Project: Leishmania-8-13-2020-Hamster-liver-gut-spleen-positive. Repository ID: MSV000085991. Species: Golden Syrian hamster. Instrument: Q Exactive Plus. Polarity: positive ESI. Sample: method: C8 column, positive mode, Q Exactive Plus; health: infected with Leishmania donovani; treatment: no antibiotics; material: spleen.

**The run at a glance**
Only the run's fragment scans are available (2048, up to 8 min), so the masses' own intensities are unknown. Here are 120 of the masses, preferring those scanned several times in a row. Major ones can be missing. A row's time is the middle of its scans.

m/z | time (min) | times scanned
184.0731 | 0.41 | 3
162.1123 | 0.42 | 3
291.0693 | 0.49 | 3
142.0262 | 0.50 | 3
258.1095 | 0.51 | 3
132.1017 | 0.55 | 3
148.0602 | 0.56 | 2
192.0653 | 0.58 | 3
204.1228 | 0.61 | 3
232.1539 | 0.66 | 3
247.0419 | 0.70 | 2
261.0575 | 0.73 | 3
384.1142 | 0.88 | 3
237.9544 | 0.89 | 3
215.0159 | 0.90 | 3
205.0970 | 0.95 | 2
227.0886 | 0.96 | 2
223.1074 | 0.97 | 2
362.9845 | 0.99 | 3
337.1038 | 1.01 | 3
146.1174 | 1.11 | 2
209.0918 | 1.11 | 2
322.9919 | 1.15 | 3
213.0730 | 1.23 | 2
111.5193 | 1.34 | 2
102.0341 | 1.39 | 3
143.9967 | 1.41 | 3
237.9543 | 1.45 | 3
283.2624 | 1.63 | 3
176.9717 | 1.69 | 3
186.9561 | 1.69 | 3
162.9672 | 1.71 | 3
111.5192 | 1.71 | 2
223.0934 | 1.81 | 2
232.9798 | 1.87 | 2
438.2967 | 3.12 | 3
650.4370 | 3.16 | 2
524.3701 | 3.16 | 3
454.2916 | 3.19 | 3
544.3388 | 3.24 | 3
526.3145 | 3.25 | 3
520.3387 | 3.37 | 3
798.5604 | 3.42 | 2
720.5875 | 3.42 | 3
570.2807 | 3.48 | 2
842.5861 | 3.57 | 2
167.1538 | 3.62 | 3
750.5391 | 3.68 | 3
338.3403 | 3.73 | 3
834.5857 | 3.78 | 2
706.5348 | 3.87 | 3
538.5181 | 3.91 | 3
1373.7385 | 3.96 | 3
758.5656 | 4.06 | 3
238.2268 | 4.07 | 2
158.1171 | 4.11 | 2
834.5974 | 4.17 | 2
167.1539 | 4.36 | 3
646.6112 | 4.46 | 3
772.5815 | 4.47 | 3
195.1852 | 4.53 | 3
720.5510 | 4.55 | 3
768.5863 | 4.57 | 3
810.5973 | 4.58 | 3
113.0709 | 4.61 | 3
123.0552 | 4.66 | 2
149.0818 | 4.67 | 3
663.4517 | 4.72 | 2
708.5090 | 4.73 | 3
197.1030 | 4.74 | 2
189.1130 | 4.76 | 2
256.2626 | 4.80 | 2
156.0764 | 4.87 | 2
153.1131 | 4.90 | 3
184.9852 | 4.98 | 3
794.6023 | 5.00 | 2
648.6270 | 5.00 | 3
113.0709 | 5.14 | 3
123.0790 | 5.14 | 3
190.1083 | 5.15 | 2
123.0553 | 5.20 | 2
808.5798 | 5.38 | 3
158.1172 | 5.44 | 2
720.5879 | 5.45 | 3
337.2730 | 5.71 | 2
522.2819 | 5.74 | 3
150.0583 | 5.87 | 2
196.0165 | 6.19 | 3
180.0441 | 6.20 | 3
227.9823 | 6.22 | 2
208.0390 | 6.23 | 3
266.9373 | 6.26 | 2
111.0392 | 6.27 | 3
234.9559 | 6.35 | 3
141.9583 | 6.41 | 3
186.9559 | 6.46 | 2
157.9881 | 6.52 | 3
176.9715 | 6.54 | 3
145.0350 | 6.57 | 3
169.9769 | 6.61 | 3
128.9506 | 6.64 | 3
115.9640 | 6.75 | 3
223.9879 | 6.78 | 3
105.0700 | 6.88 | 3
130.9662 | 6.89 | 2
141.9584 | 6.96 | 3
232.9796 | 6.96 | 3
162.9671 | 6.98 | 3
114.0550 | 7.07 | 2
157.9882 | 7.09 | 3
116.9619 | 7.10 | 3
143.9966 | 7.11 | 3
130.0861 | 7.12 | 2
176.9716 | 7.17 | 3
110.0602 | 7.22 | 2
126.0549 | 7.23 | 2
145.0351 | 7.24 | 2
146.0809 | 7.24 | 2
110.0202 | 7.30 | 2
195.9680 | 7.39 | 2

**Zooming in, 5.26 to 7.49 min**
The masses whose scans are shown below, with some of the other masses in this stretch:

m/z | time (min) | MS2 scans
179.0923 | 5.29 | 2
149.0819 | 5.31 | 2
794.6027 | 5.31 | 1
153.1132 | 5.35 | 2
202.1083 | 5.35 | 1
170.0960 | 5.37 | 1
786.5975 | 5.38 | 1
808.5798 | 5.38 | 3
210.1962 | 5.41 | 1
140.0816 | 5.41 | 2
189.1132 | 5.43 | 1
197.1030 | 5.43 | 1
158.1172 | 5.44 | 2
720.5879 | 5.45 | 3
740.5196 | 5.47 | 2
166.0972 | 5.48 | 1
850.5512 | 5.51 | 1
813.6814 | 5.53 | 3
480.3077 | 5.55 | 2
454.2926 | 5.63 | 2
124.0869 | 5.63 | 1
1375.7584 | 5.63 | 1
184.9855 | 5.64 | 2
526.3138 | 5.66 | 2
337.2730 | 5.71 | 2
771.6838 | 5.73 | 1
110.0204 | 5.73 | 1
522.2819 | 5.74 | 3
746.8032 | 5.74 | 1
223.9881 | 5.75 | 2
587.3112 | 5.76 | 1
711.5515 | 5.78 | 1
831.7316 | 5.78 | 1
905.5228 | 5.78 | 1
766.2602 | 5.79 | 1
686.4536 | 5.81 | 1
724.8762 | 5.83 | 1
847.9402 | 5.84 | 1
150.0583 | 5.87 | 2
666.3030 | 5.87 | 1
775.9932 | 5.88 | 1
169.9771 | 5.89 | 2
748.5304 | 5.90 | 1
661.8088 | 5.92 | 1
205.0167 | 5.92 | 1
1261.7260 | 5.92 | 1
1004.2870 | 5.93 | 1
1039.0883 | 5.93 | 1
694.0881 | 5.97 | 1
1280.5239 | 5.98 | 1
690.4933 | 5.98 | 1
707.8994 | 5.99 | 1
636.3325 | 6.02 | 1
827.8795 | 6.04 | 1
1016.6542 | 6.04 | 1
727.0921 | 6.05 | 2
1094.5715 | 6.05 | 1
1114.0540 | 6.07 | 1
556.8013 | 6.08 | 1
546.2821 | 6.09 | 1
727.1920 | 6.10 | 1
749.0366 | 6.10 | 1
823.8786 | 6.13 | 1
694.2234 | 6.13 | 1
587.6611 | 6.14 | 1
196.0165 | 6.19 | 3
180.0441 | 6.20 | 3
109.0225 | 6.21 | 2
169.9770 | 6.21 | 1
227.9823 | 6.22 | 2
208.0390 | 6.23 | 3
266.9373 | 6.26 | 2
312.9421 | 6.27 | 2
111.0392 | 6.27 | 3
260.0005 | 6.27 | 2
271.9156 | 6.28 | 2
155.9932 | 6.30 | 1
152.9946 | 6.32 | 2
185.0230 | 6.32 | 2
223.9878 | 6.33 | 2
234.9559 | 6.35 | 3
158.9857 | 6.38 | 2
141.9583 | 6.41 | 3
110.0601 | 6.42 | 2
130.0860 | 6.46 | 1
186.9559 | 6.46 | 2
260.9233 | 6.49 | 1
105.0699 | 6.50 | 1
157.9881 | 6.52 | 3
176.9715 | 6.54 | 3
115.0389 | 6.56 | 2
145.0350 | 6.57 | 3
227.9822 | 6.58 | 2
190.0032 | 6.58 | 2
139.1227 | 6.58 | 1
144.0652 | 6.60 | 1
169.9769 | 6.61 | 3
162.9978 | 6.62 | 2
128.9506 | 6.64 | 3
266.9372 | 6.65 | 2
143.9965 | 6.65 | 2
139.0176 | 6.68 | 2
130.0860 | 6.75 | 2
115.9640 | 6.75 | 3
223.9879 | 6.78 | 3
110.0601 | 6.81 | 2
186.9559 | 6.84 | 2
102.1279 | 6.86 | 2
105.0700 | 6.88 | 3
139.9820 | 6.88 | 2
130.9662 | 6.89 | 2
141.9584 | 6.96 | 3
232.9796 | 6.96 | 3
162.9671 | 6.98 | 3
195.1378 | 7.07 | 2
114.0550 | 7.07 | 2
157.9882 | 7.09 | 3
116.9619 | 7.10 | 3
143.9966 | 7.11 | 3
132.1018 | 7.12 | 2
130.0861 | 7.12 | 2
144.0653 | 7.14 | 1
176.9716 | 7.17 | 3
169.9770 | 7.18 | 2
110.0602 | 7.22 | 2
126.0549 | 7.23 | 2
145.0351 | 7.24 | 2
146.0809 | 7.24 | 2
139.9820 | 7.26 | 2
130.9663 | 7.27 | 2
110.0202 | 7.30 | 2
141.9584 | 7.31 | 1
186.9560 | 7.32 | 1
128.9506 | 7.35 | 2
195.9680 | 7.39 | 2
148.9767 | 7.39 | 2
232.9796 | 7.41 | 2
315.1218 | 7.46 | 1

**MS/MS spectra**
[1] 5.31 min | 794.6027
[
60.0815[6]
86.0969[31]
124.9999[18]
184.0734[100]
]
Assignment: Lipid: PC O-38:5 (C46H84NO7P, [M+H]+).
Peak formulas, by exact mass:
60.0815 = C3H10N+
86.0969 = C5H12N+
124.9999 = C2H6O4P+
184.0734 = C5H15NO4P+

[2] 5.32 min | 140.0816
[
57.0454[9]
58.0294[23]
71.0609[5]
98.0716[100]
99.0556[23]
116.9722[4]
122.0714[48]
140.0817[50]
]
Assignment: Composition C6H10N3O+; not identified further. Confidence 1.00. Class: Organonitrogen compounds.
Peak formulas, by exact mass:
57.0454 = C2H5N2+ (loss of C4H5NO)
58.0294 = C2H4NO+ (loss of C4H6N2)
71.0609 = C3H7N2+ (loss of C3H3NO)
98.0716 = C4H8N3+ (loss of C2H2O)
99.0556 = C4H7N2O+ (loss of C2H3N)
122.0714 = C6H8N3+ (loss of H2O)
140.0817 = C6H10N3O+ (precursor)

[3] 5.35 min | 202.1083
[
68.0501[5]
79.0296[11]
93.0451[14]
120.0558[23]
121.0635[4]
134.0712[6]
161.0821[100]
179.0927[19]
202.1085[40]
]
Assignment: Composition C10H12N5+; not identified further. Confidence 0.99.
Peak formulas, by exact mass:
68.0501 = C4H6N+
79.0296 = C4H3N2+
93.0451 = C5H5N2+
120.0558 = C6H6N3+ (loss of C4H6N2)
134.0712 = C7H8N3+ (loss of C3H4N2)
161.0821 = C8H9N4+ (loss of C2H3N)
202.1085 = C10H12N5+ (precursor)

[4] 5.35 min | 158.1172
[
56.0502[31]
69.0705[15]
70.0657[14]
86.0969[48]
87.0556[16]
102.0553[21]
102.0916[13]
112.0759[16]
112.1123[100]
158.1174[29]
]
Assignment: Ion C8H16NO2+, likely [M+H]+ of C8H15NO2; structure open. Confidence 0.87. Class: Carboxylic acids and derivatives.
Peak formulas, by exact mass:
56.0502 = C3H6N+
69.0705 = C5H9+ (loss of C3H7NO2)
70.0657 = C4H8N+ (loss of C4H8O2)
86.0969 = C5H12N+ (loss of C3H4O2)
102.0553 = C4H8NO2+ (loss of C4H8)
102.0916 = C5H12NO+ (loss of C3H4O)
112.0759 = C6H10NO+ (loss of C2H6O)
112.1123 = C7H14N+ (loss of CH2O2)
158.1174 = C8H16NO2+ (precursor)
Possible structures for C8H15NO2 [M+H]+ (probability):
2-(ethenylamino)-4-methylpentanoic acid, C=CNC(CC(C)C)C(=O)O 13%
2-methyl-4-(2-methylpropyl)-1,3-oxazolidin-5-one, CC(C)CC1NC(C)OC1=O 4%
not listed 83%

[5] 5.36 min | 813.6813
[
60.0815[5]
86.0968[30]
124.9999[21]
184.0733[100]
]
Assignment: Level 3: SM 42:2;O2 | C47H93N2O6P | [M+H]+. Sum composition; the individual chains are not resolved.
Peak formulas, by exact mass:
60.0815 = C3H10N+
86.0968 = C5H12N+
124.9999 = C2H6O4P+
184.0733 = C5H15NO4P+

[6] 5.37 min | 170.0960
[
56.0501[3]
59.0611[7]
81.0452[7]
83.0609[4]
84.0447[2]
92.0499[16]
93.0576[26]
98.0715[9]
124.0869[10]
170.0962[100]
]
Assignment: Composition C12H12N+; not identified further. Confidence 1.00. Class: Benzene and substituted derivatives.
Peak formulas, by exact mass:
56.0501 = C3H6N+
92.0499 = C6H6N+ (loss of C6H6)
93.0576 = C6H7N+•
170.0962 = C12H12N+ (precursor)

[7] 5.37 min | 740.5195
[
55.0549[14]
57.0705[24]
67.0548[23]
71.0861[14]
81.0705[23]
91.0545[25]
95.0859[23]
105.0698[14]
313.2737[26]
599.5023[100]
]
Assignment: Composition C41H75NO8P+; not identified further. Confidence 1.00. Class: Glycerophospholipids.
Peak formulas, by exact mass:
55.0549 = C4H7+
57.0705 = C4H9+
67.0548 = C5H7+
71.0861 = C5H11+
81.0705 = C6H9+
91.0545 = C7H7+
95.0859 = C7H11+
105.0698 = C8H9+
313.2737 = C19H37O3+
599.5023 = C39H67O4+

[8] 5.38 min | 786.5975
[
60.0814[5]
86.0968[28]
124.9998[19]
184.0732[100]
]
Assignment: Lipid: PC 36:2 (C44H84NO8P, [M+H]+).
Peak formulas, by exact mass:
60.0814 = C3H10N+
86.0968 = C5H12N+
124.9998 = C2H6O4P+
184.0732 = C5H15NO4P+

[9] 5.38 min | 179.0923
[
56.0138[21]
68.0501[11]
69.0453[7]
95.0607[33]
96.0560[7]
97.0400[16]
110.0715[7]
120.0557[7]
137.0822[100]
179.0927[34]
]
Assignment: Composition C8H11N4O+; not identified further. Confidence 1.00. Class: Azoles.
Peak formulas, by exact mass:
56.0138 = C2H2NO+
68.0501 = C4H6N+
69.0453 = C3H5N2+
95.0607 = C5H7N2+ (loss of C3H4N2O)
96.0560 = C4H6N3+ (loss of C4H5NO)
97.0400 = C4H5N2O+ (loss of C4H6N2)
110.0715 = C5H8N3+ (loss of C3H3NO)
120.0557 = C6H6N3+ (loss of C2H5NO)
137.0822 = C6H9N4+ (loss of C2H2O)
179.0927 = C8H11N4O+ (precursor)

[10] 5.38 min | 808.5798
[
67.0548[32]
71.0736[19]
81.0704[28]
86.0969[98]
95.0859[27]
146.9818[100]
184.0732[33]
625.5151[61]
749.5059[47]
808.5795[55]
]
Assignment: Tentative: PC 36:2 (C44H84NO8P, [M+Na]+). Belongs to phosphatidylcholine.
Peak formulas, by exact mass:
81.0704 = C6H9+
86.0969 = C5H12N+
95.0859 = C7H11+
146.9818 = C2H5NaO4P+
808.5795 = C44H84NNaO8P+ (precursor)

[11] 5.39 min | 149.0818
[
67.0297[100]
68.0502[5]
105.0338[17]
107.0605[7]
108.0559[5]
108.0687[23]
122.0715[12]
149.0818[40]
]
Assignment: Composition C7H9N4+; not identified further. Confidence 1.00.
Peak formulas, by exact mass:
67.0297 = C3H3N2+ (loss of C4H6N2)
68.0502 = C4H6N+ (loss of C3H3N3)
107.0605 = C6H7N2+ (loss of CH2N2)
108.0559 = C5H6N3+ (loss of C2H3N)
108.0687 = C6H8N2+•
122.0715 = C6H8N3+ (loss of HCN)
149.0818 = C7H9N4+ (precursor)

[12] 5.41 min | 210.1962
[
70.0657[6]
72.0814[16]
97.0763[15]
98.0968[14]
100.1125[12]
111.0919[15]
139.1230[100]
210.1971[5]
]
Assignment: Composition C12H24N3+; not identified further. Confidence 0.98.
Peak formulas, by exact mass:
70.0657 = C4H8N+
72.0814 = C4H10N+
97.0763 = C5H9N2+
98.0968 = C6H12N+
100.1125 = C6H14N+
111.0919 = C6H11N2+ (loss of C6H13N)
139.1230 = C8H15N2+ (loss of C4H9N)
210.1971 = C12H24N3+ (precursor)

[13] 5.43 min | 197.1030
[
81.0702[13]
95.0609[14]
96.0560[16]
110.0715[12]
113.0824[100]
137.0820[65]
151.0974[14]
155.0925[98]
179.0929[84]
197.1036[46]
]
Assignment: Ion C8H13N4O2+, likely [M+H]+ of C8H12N4O2; structure open. Confidence 0.96.
Peak formulas, by exact mass:
81.0702 = C6H9+
95.0609 = C5H7N2+
96.0560 = C4H6N3+
110.0715 = C5H8N3+ (loss of C3H5NO2)
113.0824 = C4H9N4+ (loss of C4H4O2)
137.0820 = C6H9N4+ (loss of C2H4O2)
151.0974 = C7H11N4+ (loss of CH2O2)
155.0925 = C6H11N4O+ (loss of C2H2O)
179.0929 = C8H11N4O+ (loss of H2O)
197.1036 = C8H13N4O2+ (precursor)

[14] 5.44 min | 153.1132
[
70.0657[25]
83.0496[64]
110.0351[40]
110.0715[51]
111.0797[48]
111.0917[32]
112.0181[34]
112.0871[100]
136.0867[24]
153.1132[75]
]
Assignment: Composition C7H13N4+; not identified further. Confidence 0.94.
Peak formulas, by exact mass:
70.0657 = C4H8N+ (loss of C3H5N3)
110.0715 = C5H8N3+ (loss of C2H5N)
111.0917 = C6H11N2+ (loss of CH2N2)
112.0871 = C5H10N3+ (loss of C2H3N)
136.0867 = C7H10N3+ (loss of NH3)
153.1132 = C7H13N4+ (precursor)

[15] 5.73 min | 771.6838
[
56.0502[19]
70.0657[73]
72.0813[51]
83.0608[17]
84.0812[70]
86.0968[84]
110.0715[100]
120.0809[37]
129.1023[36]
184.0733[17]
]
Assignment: Fragments with one fitting formula: 120.0809 C8H10N+, 110.0715 C5H8N3+, 86.0968 C5H12N+, 84.0812 C5H10N+, 83.0608 C4H7N2+, 72.0813 C4H10N+, 70.0657 C4H8N+, 56.0502 C3H6N+. Often a marker: 120.0809 (phenylalanine immonium), 110.0715 (histidine immonium), 84.0812 (lysine or pipecolate immonium); isomers are possible. No confident formula. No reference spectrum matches.

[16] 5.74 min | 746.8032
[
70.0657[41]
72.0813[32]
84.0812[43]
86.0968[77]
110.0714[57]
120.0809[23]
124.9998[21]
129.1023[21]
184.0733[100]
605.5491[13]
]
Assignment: Fragments with one fitting formula: 120.0809 C8H10N+, 110.0714 C5H8N3+, 86.0968 C5H12N+, 84.0812 C5H10N+, 72.0813 C4H10N+, 70.0657 C4H8N+. Often a marker: 120.0809 (phenylalanine immonium), 110.0714 (histidine immonium), 84.0812 (lysine or pipecolate immonium); isomers are possible. No confident formula. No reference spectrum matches.

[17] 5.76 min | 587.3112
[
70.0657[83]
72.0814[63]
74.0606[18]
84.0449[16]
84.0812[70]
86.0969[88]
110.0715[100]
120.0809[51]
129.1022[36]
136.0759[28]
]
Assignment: Ion formula probably C28H48N2O9P+. This ion alone may not settle the call. Confidence 0.75.
Peak formulas, by exact mass:
70.0657 = C4H8N+
72.0814 = C4H10N+
74.0606 = C3H8NO+
84.0449 = C4H6NO+
84.0812 = C5H10N+
86.0969 = C5H12N+
120.0809 = C8H10N+
129.1022 = C6H13N2O+
136.0759 = C8H10NO+

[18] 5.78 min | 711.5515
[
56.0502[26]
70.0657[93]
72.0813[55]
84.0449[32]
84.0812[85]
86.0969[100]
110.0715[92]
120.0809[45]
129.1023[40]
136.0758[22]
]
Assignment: Fragments with one fitting formula: 120.0809 C8H10N+, 110.0715 C5H8N3+, 86.0969 C5H12N+, 84.0812 C5H10N+, 84.0449 C4H6NO+, 72.0813 C4H10N+, 70.0657 C4H8N+, 56.0502 C3H6N+. Often a marker: 120.0809 (phenylalanine immonium), 110.0715 (histidine immonium), 84.0812 (lysine or pipecolate immonium); isomers are possible. Tentative formulas, best first: C41H71N6O4+, score 0.09. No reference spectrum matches.

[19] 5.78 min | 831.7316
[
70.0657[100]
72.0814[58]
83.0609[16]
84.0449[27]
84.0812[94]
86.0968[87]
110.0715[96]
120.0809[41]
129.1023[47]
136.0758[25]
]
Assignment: Fragments with one fitting formula: 120.0809 C8H10N+, 110.0715 C5H8N3+, 86.0968 C5H12N+, 84.0812 C5H10N+, 84.0449 C4H6NO+, 83.0609 C4H7N2+, 72.0814 C4H10N+, 70.0657 C4H8N+. Often a marker: 120.0809 (phenylalanine immonium), 110.0715 (histidine immonium), 84.0812 (lysine or pipecolate immonium); isomers are possible. No confident formula. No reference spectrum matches.

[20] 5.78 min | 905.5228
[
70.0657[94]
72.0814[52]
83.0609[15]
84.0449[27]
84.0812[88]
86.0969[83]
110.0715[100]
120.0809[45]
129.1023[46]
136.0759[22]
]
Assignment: Fragments with one fitting formula: 120.0809 C8H10N+, 110.0715 C5H8N3+, 86.0969 C5H12N+, 84.0812 C5H10N+, 84.0449 C4H6NO+, 83.0609 C4H7N2+, 72.0814 C4H10N+, 70.0657 C4H8N+. Often a marker: 120.0809 (phenylalanine immonium), 110.0715 (histidine immonium), 84.0812 (lysine or pipecolate immonium); isomers are possible. No confident formula. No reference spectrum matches.

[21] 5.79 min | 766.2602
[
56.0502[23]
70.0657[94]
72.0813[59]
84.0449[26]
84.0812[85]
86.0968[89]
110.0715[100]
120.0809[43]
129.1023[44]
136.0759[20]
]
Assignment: Fragments with one fitting formula: 120.0809 C8H10N+, 110.0715 C5H8N3+, 86.0968 C5H12N+, 84.0812 C5H10N+, 84.0449 C4H6NO+, 72.0813 C4H10N+, 70.0657 C4H8N+, 56.0502 C3H6N+. Often a marker: 120.0809 (phenylalanine immonium), 110.0715 (histidine immonium), 84.0812 (lysine or pipecolate immonium); isomers are possible. No confident formula. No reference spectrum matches.

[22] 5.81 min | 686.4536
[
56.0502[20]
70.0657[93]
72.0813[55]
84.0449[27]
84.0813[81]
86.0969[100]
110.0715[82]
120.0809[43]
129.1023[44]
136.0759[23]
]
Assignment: Fragments with one fitting formula: 120.0809 C8H10N+, 110.0715 C5H8N3+, 86.0969 C5H12N+, 84.0813 C5H10N+, 84.0449 C4H6NO+, 72.0813 C4H10N+, 70.0657 C4H8N+, 56.0502 C3H6N+. Often a marker: 120.0809 (phenylalanine immonium), 110.0715 (histidine immonium), 84.0813 (lysine or pipecolate immonium); isomers are possible. No confident formula. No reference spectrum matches.

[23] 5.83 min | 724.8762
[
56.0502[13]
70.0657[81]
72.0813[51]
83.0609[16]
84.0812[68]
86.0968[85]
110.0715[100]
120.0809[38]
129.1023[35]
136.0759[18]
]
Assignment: Fragments with one fitting formula: 120.0809 C8H10N+, 110.0715 C5H8N3+, 86.0968 C5H12N+, 84.0812 C5H10N+, 83.0609 C4H7N2+, 72.0813 C4H10N+, 70.0657 C4H8N+, 56.0502 C3H6N+. Often a marker: 120.0809 (phenylalanine immonium), 110.0715 (histidine immonium), 86.0968 (leucine or isoleucine immonium); isomers are possible. No confident formula. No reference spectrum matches.

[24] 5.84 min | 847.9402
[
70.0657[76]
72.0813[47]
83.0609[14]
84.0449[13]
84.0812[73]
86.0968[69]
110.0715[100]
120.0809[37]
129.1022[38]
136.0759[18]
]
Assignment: Fragments with one fitting formula: 120.0809 C8H10N+, 110.0715 C5H8N3+, 86.0968 C5H12N+, 84.0812 C5H10N+, 84.0449 C4H6NO+, 83.0609 C4H7N2+, 72.0813 C4H10N+, 70.0657 C4H8N+. Often a marker: 120.0809 (phenylalanine immonium), 110.0715 (histidine immonium), 86.0968 (leucine or isoleucine immonium); isomers are possible. No confident formula. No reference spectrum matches.

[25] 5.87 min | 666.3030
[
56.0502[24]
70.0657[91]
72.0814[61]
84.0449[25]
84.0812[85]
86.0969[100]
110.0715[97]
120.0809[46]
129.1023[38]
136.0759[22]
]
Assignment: Ion formula probably C35H45ClN5O6+. Confidence 0.53.
Peak formulas, by exact mass:
56.0502 = C3H6N+
70.0657 = C4H8N+
72.0814 = C4H10N+
84.0449 = C4H6NO+
84.0812 = C5H10N+
86.0969 = C5H12N+
110.0715 = C5H8N3+
120.0809 = C8H10N+
129.1023 = C6H13N2O+
136.0759 = C8H10NO+

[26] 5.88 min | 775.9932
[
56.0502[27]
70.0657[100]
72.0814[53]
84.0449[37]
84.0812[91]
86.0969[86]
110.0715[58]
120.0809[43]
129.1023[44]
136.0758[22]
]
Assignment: Fragments with one fitting formula: 120.0809 C8H10N+, 110.0715 C5H8N3+, 86.0969 C5H12N+, 84.0812 C5H10N+, 84.0449 C4H6NO+, 72.0814 C4H10N+, 70.0657 C4H8N+, 56.0502 C3H6N+. Often a marker: 120.0809 (phenylalanine immonium), 110.0715 (histidine immonium), 84.0812 (lysine or pipecolate immonium); isomers are possible. No confident formula. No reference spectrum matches.

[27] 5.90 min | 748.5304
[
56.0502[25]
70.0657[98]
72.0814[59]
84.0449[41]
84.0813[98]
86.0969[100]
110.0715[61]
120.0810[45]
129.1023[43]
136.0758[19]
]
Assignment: Fragments with one fitting formula: 120.0810 C8H10N+, 110.0715 C5H8N3+, 86.0969 C5H12N+, 84.0813 C5H10N+, 84.0449 C4H6NO+, 72.0814 C4H10N+, 70.0657 C4H8N+, 56.0502 C3H6N+. Often a marker: 120.0810 (phenylalanine immonium), 110.0715 (histidine immonium), 84.0813 (lysine or pipecolate immonium); isomers are possible. No confident formula. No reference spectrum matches.

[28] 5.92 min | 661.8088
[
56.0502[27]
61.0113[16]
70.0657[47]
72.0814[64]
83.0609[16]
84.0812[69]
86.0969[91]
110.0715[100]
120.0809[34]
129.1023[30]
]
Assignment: Fragments with one fitting formula: 120.0809 C8H10N+, 110.0715 C5H8N3+, 86.0969 C5H12N+, 84.0812 C5H10N+, 83.0609 C4H7N2+, 72.0814 C4H10N+, 70.0657 C4H8N+, 56.0502 C3H6N+. Often a marker: 120.0809 (phenylalanine immonium), 110.0715 (histidine immonium), 86.0969 (leucine or isoleucine immonium); isomers are possible. No confident formula. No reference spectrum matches.

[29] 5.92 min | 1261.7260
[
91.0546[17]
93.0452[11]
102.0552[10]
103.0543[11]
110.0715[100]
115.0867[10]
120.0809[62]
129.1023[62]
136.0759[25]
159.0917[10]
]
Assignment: Fragments with one fitting formula: 159.0917 C10H11N2+, 120.0809 C8H10N+, 115.0867 C5H11N2O+, 110.0715 C5H8N3+, 103.0543 C8H7+, 102.0552 C4H8NO2+, 93.0452 C5H5N2+, 91.0546 C7H7+. Often a marker: 120.0809 (phenylalanine immonium), 110.0715 (histidine immonium), 91.0546 (benzyl or tropylium); isomers are possible. No confident formula. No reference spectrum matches.

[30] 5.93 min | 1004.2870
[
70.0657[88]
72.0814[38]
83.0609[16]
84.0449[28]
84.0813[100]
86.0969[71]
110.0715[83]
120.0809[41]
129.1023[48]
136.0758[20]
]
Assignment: Fragments with one fitting formula: 120.0809 C8H10N+, 110.0715 C5H8N3+, 86.0969 C5H12N+, 84.0813 C5H10N+, 84.0449 C4H6NO+, 83.0609 C4H7N2+, 72.0814 C4H10N+, 70.0657 C4H8N+. Often a marker: 120.0809 (phenylalanine immonium), 110.0715 (histidine immonium), 86.0969 (leucine or isoleucine immonium); isomers are possible. No confident formula. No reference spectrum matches.

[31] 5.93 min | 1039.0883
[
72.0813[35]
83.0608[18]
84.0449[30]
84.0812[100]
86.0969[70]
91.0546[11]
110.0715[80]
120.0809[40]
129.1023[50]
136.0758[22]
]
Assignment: Fragments with one fitting formula: 120.0809 C8H10N+, 110.0715 C5H8N3+, 91.0546 C7H7+, 86.0969 C5H12N+, 84.0812 C5H10N+, 84.0449 C4H6NO+, 83.0608 C4H7N2+, 72.0813 C4H10N+. Often a marker: 120.0809 (phenylalanine immonium), 110.0715 (histidine immonium), 84.0812 (lysine or pipecolate immonium); isomers are possible. No confident formula. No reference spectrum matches.

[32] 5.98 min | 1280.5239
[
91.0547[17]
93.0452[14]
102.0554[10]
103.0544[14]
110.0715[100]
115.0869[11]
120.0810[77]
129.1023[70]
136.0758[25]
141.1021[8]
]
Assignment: Fragments with one fitting formula: 120.0810 C8H10N+, 115.0869 C5H11N2O+, 110.0715 C5H8N3+, 103.0544 C8H7+, 102.0554 C4H8NO2+, 93.0452 C5H5N2+, 91.0547 C7H7+. Often a marker: 120.0810 (phenylalanine immonium), 110.0715 (histidine immonium), 91.0547 (benzyl or tropylium); isomers are possible. No confident formula. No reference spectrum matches.

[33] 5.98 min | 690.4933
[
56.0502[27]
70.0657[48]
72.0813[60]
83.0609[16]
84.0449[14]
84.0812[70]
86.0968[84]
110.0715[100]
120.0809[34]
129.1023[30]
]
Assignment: Fragments with one fitting formula: 120.0809 C8H10N+, 110.0715 C5H8N3+, 86.0968 C5H12N+, 84.0812 C5H10N+, 84.0449 C4H6NO+, 83.0609 C4H7N2+, 72.0813 C4H10N+, 70.0657 C4H8N+, 56.0502 C3H6N+. Often a marker: 120.0809 (phenylalanine immonium), 110.0715 (histidine immonium), 86.0968 (leucine or isoleucine immonium); isomers are possible. No confident formula. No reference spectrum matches.

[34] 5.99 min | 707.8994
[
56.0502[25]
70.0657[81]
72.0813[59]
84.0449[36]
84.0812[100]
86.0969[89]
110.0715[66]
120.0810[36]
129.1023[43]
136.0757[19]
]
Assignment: Fragments with one fitting formula: 120.0810 C8H10N+, 110.0715 C5H8N3+, 86.0969 C5H12N+, 84.0812 C5H10N+, 84.0449 C4H6NO+, 72.0813 C4H10N+, 70.0657 C4H8N+, 56.0502 C3H6N+. Often a marker: 120.0810 (phenylalanine immonium), 110.0715 (histidine immonium), 86.0969 (leucine or isoleucine immonium); isomers are possible. No confident formula. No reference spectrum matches.

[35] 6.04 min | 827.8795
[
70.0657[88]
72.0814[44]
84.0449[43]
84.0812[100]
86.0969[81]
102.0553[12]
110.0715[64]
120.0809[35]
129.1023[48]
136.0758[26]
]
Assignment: Fragments with one fitting formula: 120.0809 C8H10N+, 110.0715 C5H8N3+, 102.0553 C4H8NO2+, 86.0969 C5H12N+, 84.0812 C5H10N+, 84.0449 C4H6NO+, 72.0814 C4H10N+, 70.0657 C4H8N+. Often a marker: 120.0809 (phenylalanine immonium), 110.0715 (histidine immonium), 86.0969 (leucine or isoleucine immonium); isomers are possible. No confident formula. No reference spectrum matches.

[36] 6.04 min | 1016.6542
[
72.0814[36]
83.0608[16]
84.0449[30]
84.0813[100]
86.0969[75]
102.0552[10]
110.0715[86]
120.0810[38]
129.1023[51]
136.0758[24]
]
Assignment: Fragments with one fitting formula: 120.0810 C8H10N+, 110.0715 C5H8N3+, 102.0552 C4H8NO2+, 86.0969 C5H12N+, 84.0813 C5H10N+, 84.0449 C4H6NO+, 83.0608 C4H7N2+, 72.0814 C4H10N+. Often a marker: 120.0810 (phenylalanine immonium), 110.0715 (histidine immonium), 86.0969 (leucine or isoleucine immonium); isomers are possible. No confident formula. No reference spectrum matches.

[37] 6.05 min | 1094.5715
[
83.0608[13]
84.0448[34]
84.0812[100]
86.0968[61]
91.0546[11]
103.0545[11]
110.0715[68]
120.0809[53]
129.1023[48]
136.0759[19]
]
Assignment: Fragments with one fitting formula: 120.0809 C8H10N+, 110.0715 C5H8N3+, 103.0545 C8H7+, 91.0546 C7H7+, 86.0968 C5H12N+, 84.0812 C5H10N+, 84.0448 C4H6NO+, 83.0608 C4H7N2+. Often a marker: 120.0809 (phenylalanine immonium), 110.0715 (histidine immonium), 86.0968 (leucine or isoleucine immonium); isomers are possible. No confident formula. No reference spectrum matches.

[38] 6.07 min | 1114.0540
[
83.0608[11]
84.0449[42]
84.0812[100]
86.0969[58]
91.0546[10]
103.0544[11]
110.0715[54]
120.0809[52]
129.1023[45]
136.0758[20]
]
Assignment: Fragments with one fitting formula: 120.0809 C8H10N+, 110.0715 C5H8N3+, 103.0544 C8H7+, 91.0546 C7H7+, 86.0969 C5H12N+, 84.0812 C5H10N+, 84.0449 C4H6NO+, 83.0608 C4H7N2+. Often a marker: 120.0809 (phenylalanine immonium), 110.0715 (histidine immonium), 86.0969 (leucine or isoleucine immonium); isomers are possible. No confident formula. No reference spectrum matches.

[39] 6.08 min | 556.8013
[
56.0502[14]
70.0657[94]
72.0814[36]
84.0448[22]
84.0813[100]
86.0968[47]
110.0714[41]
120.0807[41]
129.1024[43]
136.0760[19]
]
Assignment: Fragments with one fitting formula: 136.0760 C8H10NO+, 120.0807 C8H10N+, 110.0714 C5H8N3+, 86.0968 C5H12N+, 84.0813 C5H10N+, 84.0448 C4H6NO+, 72.0814 C4H10N+, 70.0657 C4H8N+, 56.0502 C3H6N+. Often a marker: 136.0760 (tyrosine immonium), 120.0807 (phenylalanine immonium), 110.0714 (histidine immonium); isomers are possible. No confident formula. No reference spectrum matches.

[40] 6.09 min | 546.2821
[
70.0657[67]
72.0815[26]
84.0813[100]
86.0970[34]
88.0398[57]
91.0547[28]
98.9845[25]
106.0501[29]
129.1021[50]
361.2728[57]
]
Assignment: A weak lead: LPS 20:4, C26H44NO9P, [M+H]+. A better scan would help confirm this. Confidence 0.53.
Peak formulas, by exact mass:
70.0657 = C4H8N+
72.0815 = C4H10N+
84.0813 = C5H10N+
86.0970 = C5H12N+
88.0398 = C3H6NO2+
91.0547 = C7H7+
98.9845 = H4O4P+
106.0501 = C3H8NO3+
361.2728 = C23H37O3+

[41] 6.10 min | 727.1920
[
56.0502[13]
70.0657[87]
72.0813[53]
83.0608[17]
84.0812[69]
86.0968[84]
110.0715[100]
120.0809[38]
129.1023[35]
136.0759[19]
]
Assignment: Fragments with one fitting formula: 120.0809 C8H10N+, 110.0715 C5H8N3+, 86.0968 C5H12N+, 84.0812 C5H10N+, 83.0608 C4H7N2+, 72.0813 C4H10N+, 70.0657 C4H8N+, 56.0502 C3H6N+. Often a marker: 120.0809 (phenylalanine immonium), 110.0715 (histidine immonium), 86.0968 (leucine or isoleucine immonium); isomers are possible. No confident formula. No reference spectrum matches.

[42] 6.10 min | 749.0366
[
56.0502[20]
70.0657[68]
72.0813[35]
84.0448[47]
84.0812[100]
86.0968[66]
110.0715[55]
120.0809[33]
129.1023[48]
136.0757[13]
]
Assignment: Fragments with one fitting formula: 120.0809 C8H10N+, 110.0715 C5H8N3+, 86.0968 C5H12N+, 84.0812 C5H10N+, 84.0448 C4H6NO+, 72.0813 C4H10N+, 70.0657 C4H8N+, 56.0502 C3H6N+. Often a marker: 120.0809 (phenylalanine immonium), 110.0715 (histidine immonium), 86.0968 (leucine or isoleucine immonium); isomers are possible. No confident formula. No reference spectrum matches.

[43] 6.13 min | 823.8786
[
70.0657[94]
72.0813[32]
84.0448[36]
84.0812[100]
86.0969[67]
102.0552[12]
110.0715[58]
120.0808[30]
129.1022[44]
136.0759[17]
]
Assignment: Fragments with one fitting formula: 120.0808 C8H10N+, 110.0715 C5H8N3+, 102.0552 C4H8NO2+, 86.0969 C5H12N+, 84.0812 C5H10N+, 84.0448 C4H6NO+, 72.0813 C4H10N+, 70.0657 C4H8N+. Often a marker: 120.0808 (phenylalanine immonium), 110.0715 (histidine immonium), 86.0969 (leucine or isoleucine immonium); isomers are possible. No confident formula. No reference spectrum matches.

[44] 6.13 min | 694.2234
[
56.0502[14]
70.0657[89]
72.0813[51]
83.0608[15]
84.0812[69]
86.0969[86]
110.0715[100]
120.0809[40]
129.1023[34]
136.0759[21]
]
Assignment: Fragments with one fitting formula: 120.0809 C8H10N+, 110.0715 C5H8N3+, 86.0969 C5H12N+, 84.0812 C5H10N+, 83.0608 C4H7N2+, 72.0813 C4H10N+, 70.0657 C4H8N+, 56.0502 C3H6N+. Often a marker: 120.0809 (phenylalanine immonium), 110.0715 (histidine immonium), 86.0969 (leucine or isoleucine immonium); isomers are possible. No confident formula. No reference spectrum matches.

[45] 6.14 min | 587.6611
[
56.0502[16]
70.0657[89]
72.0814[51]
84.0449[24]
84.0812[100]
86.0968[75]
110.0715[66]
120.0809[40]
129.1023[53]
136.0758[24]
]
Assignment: Fragments with one fitting formula: 120.0809 C8H10N+, 110.0715 C5H8N3+, 86.0968 C5H12N+, 84.0812 C5H10N+, 84.0449 C4H6NO+, 72.0814 C4H10N+, 70.0657 C4H8N+, 56.0502 C3H6N+. Often a marker: 120.0809 (phenylalanine immonium), 110.0715 (histidine immonium), 86.0968 (leucine or isoleucine immonium); isomers are possible. No confident formula. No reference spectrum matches.

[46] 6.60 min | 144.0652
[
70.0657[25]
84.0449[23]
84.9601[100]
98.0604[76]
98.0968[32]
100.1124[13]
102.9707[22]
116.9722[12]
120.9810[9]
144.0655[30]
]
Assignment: Composition C6H10NO3+; not identified further.

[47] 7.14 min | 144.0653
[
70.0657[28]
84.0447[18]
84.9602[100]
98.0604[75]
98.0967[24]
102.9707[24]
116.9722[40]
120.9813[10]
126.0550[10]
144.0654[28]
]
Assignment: Composition C6H10NO3+; not identified further.

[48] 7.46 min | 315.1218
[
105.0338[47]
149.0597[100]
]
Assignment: Likely Diethylene glycol dibenzoate, O=C(OCCOCCOC(=O)c1ccccc1)c1ccccc1 (C18H18O5, [M+H]+). Confidence 0.85. Class: Benzene and substituted derivatives.
Peak formulas, by exact mass:
105.0338 = C7H5O+ benzoyl
149.0597 = C9H9O2+
Possible structures for C18H18O5 [M+H]+ (probability):
Diethylene glycol dibenzoate, O=C(OCCOCCOC(=O)c1ccccc1)c1ccccc1 85%
not listed 15%

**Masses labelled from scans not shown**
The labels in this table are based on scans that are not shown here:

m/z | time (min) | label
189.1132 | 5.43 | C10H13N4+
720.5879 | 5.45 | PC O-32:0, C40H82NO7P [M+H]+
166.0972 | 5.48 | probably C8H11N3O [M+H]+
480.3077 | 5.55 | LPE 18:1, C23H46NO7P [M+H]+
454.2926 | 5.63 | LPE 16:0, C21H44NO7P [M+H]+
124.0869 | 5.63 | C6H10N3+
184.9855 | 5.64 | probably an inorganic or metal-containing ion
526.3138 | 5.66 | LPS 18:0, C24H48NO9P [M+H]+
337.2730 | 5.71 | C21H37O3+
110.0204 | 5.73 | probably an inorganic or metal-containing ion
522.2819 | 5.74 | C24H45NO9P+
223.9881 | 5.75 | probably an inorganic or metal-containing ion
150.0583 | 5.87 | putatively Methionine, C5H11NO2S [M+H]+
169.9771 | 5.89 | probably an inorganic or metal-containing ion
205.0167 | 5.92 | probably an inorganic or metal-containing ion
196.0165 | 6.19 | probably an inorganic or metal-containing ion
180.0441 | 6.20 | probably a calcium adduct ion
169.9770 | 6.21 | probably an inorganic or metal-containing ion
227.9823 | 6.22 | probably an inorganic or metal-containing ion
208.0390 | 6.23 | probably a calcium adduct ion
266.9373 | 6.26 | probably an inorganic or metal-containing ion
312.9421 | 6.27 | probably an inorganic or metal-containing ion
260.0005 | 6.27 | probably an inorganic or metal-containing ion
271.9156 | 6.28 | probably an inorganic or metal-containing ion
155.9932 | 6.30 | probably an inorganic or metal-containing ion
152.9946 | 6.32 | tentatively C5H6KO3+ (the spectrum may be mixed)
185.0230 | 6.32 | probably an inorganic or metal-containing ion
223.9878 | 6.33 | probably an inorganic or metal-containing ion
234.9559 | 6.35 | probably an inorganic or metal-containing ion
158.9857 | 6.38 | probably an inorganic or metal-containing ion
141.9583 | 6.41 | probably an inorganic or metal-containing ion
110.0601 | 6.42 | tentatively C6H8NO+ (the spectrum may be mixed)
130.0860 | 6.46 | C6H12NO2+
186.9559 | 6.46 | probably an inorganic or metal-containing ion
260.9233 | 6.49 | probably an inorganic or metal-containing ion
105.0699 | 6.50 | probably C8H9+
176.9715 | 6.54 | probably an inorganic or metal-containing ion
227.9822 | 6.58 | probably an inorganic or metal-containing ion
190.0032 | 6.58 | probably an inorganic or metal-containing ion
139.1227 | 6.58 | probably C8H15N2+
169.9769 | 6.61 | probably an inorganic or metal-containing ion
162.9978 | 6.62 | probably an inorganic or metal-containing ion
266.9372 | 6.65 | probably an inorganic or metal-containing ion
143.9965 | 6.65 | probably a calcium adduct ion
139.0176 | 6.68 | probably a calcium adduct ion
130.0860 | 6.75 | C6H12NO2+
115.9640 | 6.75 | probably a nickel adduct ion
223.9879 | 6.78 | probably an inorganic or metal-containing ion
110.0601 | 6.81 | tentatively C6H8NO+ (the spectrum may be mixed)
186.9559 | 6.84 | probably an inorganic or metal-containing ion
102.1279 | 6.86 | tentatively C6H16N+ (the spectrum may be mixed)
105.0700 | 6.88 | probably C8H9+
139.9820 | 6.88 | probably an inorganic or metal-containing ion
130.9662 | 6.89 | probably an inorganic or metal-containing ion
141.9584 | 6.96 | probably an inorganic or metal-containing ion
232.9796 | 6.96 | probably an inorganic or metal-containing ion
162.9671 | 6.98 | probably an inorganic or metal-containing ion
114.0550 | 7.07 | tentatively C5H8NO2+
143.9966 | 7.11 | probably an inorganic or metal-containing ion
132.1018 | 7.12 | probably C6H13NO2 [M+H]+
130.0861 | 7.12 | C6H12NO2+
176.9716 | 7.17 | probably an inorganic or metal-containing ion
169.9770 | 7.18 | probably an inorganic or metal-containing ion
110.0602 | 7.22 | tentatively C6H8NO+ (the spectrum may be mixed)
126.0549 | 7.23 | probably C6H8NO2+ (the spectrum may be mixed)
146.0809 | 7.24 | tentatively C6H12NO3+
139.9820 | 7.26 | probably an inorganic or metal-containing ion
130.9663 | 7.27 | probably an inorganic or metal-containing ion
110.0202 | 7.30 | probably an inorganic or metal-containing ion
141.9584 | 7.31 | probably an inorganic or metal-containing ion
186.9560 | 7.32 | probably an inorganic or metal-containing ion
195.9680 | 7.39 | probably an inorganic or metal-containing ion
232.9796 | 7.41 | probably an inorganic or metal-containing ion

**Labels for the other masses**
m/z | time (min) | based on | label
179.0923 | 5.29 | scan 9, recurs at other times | C8H11N4O+ (perhaps background, or a peak's tail)
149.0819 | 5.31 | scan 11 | C7H9N4+
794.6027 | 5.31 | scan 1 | PC O-38:5, C46H84NO7P [M+H]+
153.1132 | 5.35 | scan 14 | C7H13N4+
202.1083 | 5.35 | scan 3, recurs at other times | C10H12N5+ (perhaps background, or a peak's tail)
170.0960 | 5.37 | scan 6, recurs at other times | C12H12N+ (perhaps background, or a peak's tail)
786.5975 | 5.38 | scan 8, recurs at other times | PC 36:2, C44H84NO8P [M+H]+ (perhaps background, or a peak's tail)
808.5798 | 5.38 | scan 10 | tentatively PC 36:2 or an isomer, C44H84NO8P [M+Na]+
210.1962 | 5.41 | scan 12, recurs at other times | C12H24N3+ (perhaps background, or a peak's tail)
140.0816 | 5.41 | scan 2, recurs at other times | C6H10N3O+ (perhaps background, or a peak's tail)
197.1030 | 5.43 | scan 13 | probably C8H12N4O2 [M+H]+
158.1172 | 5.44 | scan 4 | probably C8H15NO2 [M+H]+
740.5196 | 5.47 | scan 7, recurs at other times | C41H75NO8P+ (perhaps background, or a peak's tail)
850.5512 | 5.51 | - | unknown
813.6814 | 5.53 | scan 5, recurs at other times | SM 42:2;O2, C47H93N2O6P [M+H]+ (perhaps background, or a peak's tail)
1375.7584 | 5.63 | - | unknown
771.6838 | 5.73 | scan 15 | unknown
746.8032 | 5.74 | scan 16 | unknown
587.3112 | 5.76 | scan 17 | tentatively C28H48N2O9P+
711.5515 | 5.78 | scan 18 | unknown
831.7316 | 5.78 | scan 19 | unknown
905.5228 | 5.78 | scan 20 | unknown
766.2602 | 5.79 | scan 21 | unknown
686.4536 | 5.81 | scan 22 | unknown
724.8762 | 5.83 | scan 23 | unknown
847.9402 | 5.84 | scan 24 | unknown
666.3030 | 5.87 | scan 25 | tentatively C35H45ClN5O6+
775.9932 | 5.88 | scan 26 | unknown
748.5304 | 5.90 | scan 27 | unknown
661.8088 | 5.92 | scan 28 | unknown
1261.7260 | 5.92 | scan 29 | unknown
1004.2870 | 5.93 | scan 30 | unknown
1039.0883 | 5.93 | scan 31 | unknown
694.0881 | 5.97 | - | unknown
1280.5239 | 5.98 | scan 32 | unknown
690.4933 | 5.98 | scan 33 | unknown
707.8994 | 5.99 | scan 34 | unknown
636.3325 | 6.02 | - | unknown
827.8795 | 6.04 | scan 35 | unknown
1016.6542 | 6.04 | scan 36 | unknown
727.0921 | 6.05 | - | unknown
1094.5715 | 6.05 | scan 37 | unknown
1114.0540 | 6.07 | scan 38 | unknown
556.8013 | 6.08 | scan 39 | unknown
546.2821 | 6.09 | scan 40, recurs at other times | tentatively LPS 20:4, C26H44NO9P [M+H]+ (perhaps background, or a peak's tail)
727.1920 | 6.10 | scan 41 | unknown
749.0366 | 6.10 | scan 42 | unknown
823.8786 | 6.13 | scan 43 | unknown
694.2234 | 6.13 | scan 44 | unknown
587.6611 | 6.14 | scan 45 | unknown
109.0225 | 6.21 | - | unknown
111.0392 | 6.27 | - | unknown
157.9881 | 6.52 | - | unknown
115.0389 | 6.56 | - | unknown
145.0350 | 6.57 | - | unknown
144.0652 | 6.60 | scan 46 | probably C6H10NO3+
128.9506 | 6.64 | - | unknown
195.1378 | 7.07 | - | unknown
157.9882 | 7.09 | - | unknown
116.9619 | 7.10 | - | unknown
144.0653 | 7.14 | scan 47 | probably C6H10NO3+
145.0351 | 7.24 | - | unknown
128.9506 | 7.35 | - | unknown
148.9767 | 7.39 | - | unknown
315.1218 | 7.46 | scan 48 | likely Diethylene glycol dibenzoate, C18H18O5 [M+H]+, usually a lab contaminant